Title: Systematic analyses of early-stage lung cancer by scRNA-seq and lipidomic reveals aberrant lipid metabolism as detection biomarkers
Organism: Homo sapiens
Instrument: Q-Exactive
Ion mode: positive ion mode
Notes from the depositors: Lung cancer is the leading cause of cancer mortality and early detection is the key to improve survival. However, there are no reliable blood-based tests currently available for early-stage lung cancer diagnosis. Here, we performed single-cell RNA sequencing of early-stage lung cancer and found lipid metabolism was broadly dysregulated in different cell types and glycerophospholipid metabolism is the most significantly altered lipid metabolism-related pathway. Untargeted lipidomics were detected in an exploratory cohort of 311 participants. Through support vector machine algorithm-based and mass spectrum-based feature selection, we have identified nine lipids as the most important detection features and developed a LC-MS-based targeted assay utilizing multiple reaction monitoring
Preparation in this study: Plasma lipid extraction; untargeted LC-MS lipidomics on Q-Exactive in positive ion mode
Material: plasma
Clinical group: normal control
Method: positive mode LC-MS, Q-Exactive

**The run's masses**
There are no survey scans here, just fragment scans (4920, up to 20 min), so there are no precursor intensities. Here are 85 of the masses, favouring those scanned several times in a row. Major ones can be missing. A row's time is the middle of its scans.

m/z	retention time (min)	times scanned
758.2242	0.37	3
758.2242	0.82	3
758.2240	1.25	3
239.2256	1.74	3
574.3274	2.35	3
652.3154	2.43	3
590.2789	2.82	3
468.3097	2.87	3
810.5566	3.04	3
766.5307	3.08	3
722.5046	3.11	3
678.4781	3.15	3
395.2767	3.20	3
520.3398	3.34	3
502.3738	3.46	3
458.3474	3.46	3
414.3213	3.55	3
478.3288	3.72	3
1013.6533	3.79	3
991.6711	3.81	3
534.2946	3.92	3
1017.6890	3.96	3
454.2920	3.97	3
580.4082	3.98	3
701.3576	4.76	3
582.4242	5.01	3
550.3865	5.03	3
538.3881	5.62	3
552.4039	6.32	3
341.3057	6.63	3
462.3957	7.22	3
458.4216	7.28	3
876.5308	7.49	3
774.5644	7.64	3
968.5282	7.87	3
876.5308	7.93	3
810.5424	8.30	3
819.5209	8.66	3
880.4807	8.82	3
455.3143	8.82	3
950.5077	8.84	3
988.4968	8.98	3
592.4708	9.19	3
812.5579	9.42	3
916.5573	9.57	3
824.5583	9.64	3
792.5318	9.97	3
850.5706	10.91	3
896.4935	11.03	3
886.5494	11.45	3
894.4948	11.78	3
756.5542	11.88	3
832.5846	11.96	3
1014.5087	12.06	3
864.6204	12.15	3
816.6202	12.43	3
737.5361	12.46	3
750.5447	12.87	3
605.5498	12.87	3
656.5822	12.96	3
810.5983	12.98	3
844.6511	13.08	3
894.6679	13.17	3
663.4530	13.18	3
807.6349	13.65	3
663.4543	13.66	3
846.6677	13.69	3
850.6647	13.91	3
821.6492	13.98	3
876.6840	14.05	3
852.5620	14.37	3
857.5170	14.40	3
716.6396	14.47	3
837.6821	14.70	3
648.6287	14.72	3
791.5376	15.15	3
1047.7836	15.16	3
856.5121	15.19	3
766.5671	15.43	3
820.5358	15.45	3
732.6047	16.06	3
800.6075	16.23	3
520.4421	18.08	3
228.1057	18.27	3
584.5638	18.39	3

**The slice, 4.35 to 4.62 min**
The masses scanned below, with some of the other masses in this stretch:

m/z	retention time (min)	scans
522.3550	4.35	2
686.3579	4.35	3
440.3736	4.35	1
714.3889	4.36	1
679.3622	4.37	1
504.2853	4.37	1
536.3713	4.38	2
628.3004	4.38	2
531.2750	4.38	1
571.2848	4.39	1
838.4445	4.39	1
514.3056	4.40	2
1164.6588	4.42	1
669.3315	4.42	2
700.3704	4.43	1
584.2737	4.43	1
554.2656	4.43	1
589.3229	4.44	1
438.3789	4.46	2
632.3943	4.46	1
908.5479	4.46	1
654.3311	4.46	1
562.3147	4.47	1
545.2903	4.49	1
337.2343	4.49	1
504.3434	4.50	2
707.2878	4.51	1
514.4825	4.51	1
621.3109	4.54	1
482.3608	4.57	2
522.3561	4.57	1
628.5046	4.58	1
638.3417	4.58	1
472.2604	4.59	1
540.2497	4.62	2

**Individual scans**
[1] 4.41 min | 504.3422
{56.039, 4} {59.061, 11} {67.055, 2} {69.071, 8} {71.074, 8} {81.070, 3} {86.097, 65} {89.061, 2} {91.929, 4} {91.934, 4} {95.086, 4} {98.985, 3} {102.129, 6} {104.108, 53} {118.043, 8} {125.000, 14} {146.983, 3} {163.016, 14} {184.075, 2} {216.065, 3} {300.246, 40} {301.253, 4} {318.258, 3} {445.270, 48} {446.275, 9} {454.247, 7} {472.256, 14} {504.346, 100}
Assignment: Tentatively the lipid LPC O-16:0 (C24H52NO6P, [M+Na]+).
Fragment ions:
- 69.071: C5H9+
- 81.070: C6H9+
- 86.097: C5H12N+
- 95.086: C7H11+
- 102.129: C6H16N+
- 104.108: C5H14NO+
- 146.983: C2H5NaO4P+
- 445.270: C21H43NaO6P+ (loss of C3H9N)
- 504.346: C24H52NNaO6P+ precursor

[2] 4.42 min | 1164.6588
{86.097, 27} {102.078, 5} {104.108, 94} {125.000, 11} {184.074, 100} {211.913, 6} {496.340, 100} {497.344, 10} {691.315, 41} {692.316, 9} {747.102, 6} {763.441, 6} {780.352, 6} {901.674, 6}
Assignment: By mass alone: 104.108 C5H14NO+, 86.097 C5H12N+. Commonly read as 104.108 (choline), though other structures fit. No confident formula. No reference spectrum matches.

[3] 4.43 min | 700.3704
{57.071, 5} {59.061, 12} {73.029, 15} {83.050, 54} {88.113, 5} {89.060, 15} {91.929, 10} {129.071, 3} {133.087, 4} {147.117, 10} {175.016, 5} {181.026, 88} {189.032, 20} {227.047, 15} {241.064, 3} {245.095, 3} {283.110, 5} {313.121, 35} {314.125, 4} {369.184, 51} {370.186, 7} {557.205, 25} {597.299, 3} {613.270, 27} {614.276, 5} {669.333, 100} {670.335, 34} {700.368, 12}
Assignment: Tentative composition C35H60NO9P2+. Another ion of the same compound would help confirm this.
Fragment ions:
- 57.071: C4H9+
- 73.029: C3H5O2+
- 83.050: C5H7O+
- 88.113: C5H14N+
- 147.117: C11H15+
- 175.016: C6H8O4P+
- 181.026: C5H10O5P+
- 189.032: C7H10O4P+
- 227.047: C10H12O4P+
- 283.110: C14H20O4P+
- 313.121: C15H22O5P+
- 557.205: C26H39O9P2+ (loss of C9H21N)
- 613.270: C30H47O9P2+ (loss of C5H13N)
- 669.333: C34H55O9P2+ (loss of CH5N)

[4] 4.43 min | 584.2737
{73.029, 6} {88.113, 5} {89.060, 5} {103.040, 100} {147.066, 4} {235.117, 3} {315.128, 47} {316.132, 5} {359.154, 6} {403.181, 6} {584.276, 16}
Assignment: Tentative composition C27H48Cl2NO8+.
Fragment ions:
- 73.029: C3H5O2+
- 103.040: C4H7O3+
- 315.128: C17H25Cl2O+
- 359.154: C19H29Cl2O2+
- 403.181: C21H33Cl2O3+ (loss of C6H15NO5)
- 584.276: C27H48Cl2NO8+ precursor
Structure candidates for C27H44Cl2O8 [M+NH4]+, most likely first:
- CCCCCCCCCc1cc(Cl)c(OCCOCCOCCOCCOCCOCC(=O)O)c(Cl)c1 (in silico): 8%
- CCCCCCCCCc1ccc(OCCOCCOCCOCCOCCOCC(=O)O)c(Cl)c1Cl (in silico): 3%
- other: 89%

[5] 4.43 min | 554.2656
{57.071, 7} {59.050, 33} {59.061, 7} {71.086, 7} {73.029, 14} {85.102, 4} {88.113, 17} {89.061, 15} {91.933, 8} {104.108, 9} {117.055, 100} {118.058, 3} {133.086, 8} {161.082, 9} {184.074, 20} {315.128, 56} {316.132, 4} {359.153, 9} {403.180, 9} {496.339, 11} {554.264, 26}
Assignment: By mass alone: 117.055 C5H9O3+, 104.108 C5H14NO+, 89.061 C4H9O2+, 88.113 C5H14N+, 73.029 C3H5O2+, 71.086 C5H11+, 59.061 C2H7N2+, 59.050 C3H7O+, 57.071 C4H9+. No confident formula. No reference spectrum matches.

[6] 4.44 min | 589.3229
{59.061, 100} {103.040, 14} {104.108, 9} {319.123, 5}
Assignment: By mass alone: 104.108 C5H14NO+, 103.040 C4H7O3+, 59.061 C2H7N2+. No confident formula. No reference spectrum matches.

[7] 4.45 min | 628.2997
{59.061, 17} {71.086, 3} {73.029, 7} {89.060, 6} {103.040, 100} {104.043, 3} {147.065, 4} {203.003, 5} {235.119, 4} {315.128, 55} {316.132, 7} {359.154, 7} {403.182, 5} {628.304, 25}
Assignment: By mass alone: 103.040 C4H7O3+, 89.060 C4H9O2+, 73.029 C3H5O2+, 59.061 C2H7N2+. No confident formula. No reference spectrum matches.

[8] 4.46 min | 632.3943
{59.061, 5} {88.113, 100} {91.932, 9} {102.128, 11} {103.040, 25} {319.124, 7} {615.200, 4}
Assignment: By mass alone: 103.040 C4H7O3+, 102.128 C6H16N+, 88.113 C5H14N+. No confident formula. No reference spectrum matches.

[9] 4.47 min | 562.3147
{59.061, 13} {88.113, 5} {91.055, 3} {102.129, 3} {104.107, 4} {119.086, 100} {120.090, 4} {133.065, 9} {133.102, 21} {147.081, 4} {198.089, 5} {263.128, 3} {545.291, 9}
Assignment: By mass alone: 59.061 C2H7N2+. Candidate ion formulas, none certain: C29H44N3O8+, score 0.34. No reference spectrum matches.

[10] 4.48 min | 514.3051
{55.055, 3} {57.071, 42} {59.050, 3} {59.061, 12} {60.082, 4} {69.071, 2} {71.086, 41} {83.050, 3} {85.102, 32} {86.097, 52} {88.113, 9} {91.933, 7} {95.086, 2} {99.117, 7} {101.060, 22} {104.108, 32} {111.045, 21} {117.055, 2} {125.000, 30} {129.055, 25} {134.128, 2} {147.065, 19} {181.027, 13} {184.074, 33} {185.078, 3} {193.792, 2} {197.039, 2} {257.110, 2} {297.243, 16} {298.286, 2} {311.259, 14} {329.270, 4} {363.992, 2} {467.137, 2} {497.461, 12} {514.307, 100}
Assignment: By mass alone: 104.108 C5H14NO+, 99.117 C7H15+, 88.113 C5H14N+, 86.097 C5H12N+, 85.102 C6H13+, 71.086 C5H11+, 60.082 C3H10N+, 59.061 C2H7N2+, 59.050 C3H7O+, 57.071 C4H9+, 55.055 C4H7+. Commonly read as 104.108 (choline), though other structures fit. No confident formula. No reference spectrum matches.

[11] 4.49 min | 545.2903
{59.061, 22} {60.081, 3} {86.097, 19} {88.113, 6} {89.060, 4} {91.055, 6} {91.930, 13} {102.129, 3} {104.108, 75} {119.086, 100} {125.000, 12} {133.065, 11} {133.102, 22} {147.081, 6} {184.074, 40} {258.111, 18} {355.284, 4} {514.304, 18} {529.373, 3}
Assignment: By mass alone: 104.108 C5H14NO+, 91.055 C7H7+, 88.113 C5H14N+, 86.097 C5H12N+, 59.061 C2H7N2+. Commonly read as 104.108 (choline), though other structures fit. No confident formula. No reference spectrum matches.

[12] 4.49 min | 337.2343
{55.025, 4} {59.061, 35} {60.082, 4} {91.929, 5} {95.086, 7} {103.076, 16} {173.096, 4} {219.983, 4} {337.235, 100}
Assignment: Ion formula C18H34NaO4+; adduct and structure open. Another ion of the same compound would help confirm this.

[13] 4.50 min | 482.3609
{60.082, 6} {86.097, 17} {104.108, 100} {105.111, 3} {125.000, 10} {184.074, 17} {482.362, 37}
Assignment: Comes out with scan 1, and the two masses fit one molecule, C24H52NO6P, as [M+Na]+ there and [M+H]+ here. C24H52NO6P, seen as [M+H]+: LPC O-16:0. (ether lysophosphatidylcholine).
Fragment ions:
- 60.082: C3H10N+
- 86.097: C5H12N+
- 104.108: C5H14NO+
- 125.000: C2H6O4P+
- 482.362: C24H53NO6P+ precursor

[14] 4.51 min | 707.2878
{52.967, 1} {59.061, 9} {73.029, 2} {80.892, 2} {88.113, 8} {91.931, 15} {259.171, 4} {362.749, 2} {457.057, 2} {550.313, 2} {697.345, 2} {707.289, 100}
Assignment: Tentative composition C34H54KO9P2+. Another ion of the same compound would help confirm this.

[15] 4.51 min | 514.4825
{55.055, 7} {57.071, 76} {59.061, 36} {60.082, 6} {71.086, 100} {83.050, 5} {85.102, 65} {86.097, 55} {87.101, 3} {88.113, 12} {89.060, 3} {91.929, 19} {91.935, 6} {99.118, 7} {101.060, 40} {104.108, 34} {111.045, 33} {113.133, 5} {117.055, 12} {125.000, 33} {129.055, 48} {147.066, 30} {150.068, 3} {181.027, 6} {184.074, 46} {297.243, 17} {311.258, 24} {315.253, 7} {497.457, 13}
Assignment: Losses from the precursor: NH3 to 497.457. Candidate ion formulas, none certain: C31H64NO4+, score 0.74. If C31H64NO4+: fragment formulas: 497.457 C31H61O4+, 315.253 C18H35O4+, 147.066 C6H11O4+, 129.055 C6H9O3+, 117.055 C5H9O3+, 113.133 C8H17+, 111.045 C6H7O2+, 101.060 C5H9O2+, 99.118 C7H15+, 85.102 C6H13+, 83.050 C5H7O+, 71.086 C5H11+, 57.071 C4H9+, 55.055 C4H7+. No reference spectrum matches.

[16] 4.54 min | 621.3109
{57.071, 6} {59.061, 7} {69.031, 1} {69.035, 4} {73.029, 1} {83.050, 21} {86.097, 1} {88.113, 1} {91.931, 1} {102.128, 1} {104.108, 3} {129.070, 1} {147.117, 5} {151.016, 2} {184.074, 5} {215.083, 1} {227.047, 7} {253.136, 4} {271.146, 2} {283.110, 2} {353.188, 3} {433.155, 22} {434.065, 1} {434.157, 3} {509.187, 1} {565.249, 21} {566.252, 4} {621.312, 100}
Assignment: Tentative composition C33H51O7P2+.
Fragment ions:
- 57.071: C4H9+
- 73.029: C3H5O2+
- 83.050: C5H7O+
- 147.117: C11H15+
- 151.016: C4H8O4P+
- 215.083: C10H16O3P+
- 227.047: C10H12O4P+
- 271.146: C14H24O3P+
- 283.110: C14H20O4P+
- 353.188: C19H30O4P+
- 433.155: C19H31O7P2+ (loss of C14H20)
- 565.249: C29H43O7P2+ (loss of C4H8)
- 621.312: C33H51O7P2+ precursor

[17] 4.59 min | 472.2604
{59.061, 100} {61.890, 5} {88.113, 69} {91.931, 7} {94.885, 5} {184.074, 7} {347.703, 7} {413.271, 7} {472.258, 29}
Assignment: By mass alone: 88.113 C5H14N+, 59.061 C2H7N2+. Candidate ion formulas, none certain: C29H34N3O3+, score 0.13. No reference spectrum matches.

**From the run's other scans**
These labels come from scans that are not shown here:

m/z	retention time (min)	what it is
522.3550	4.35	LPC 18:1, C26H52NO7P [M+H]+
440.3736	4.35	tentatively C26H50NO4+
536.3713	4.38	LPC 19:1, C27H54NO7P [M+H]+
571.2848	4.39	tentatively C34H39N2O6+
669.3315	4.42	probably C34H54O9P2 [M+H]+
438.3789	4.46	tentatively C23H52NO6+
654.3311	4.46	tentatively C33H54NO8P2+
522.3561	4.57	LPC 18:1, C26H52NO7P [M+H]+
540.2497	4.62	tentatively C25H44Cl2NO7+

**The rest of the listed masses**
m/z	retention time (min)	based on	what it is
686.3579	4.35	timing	probably [M+NH4]+ of the molecule that gives 669.3315 (C34H54O9P2)
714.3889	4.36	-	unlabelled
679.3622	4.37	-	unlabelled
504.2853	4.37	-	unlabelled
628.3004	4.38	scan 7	unlabelled
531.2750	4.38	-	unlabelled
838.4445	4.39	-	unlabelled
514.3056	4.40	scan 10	unlabelled
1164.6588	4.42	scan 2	unlabelled
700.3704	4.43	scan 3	tentatively C35H60NO9P2+
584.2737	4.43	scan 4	tentatively C27H48Cl2NO8+
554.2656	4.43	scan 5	unlabelled
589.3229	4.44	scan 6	unlabelled
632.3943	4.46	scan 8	unlabelled
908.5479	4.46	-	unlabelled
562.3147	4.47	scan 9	unlabelled
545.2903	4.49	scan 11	unlabelled
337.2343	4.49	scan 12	probably C18H34NaO4+
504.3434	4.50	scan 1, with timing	probably [M+Na]+ of the molecule that gives 482.3608 (putatively LPC O-16:0)
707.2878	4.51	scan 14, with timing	probably [M+K]+ of the molecule that gives 669.3315 (C34H54O9P2)
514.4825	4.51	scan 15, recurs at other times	unlabelled (perhaps background, or a peak's tail)
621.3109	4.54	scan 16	tentatively C33H51O7P2+
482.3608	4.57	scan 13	putatively LPC O-16:0, C24H52NO6P [M+H]+
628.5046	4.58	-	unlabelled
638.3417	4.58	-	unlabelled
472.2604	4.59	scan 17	unlabelled

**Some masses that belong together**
- At 4.42 min, 3 masses probably come from one molecule, C34H54O9P2: 669.3315 [M+H]+, 686.3579 [M+NH4]+ and 707.2878 [M+K]+.
- At 4.57 min, 2 masses probably come from one molecule, putatively LPC O-16:0 (C24H52NO6P): 482.3608 [M+H]+ and 504.3434 [M+Na]+.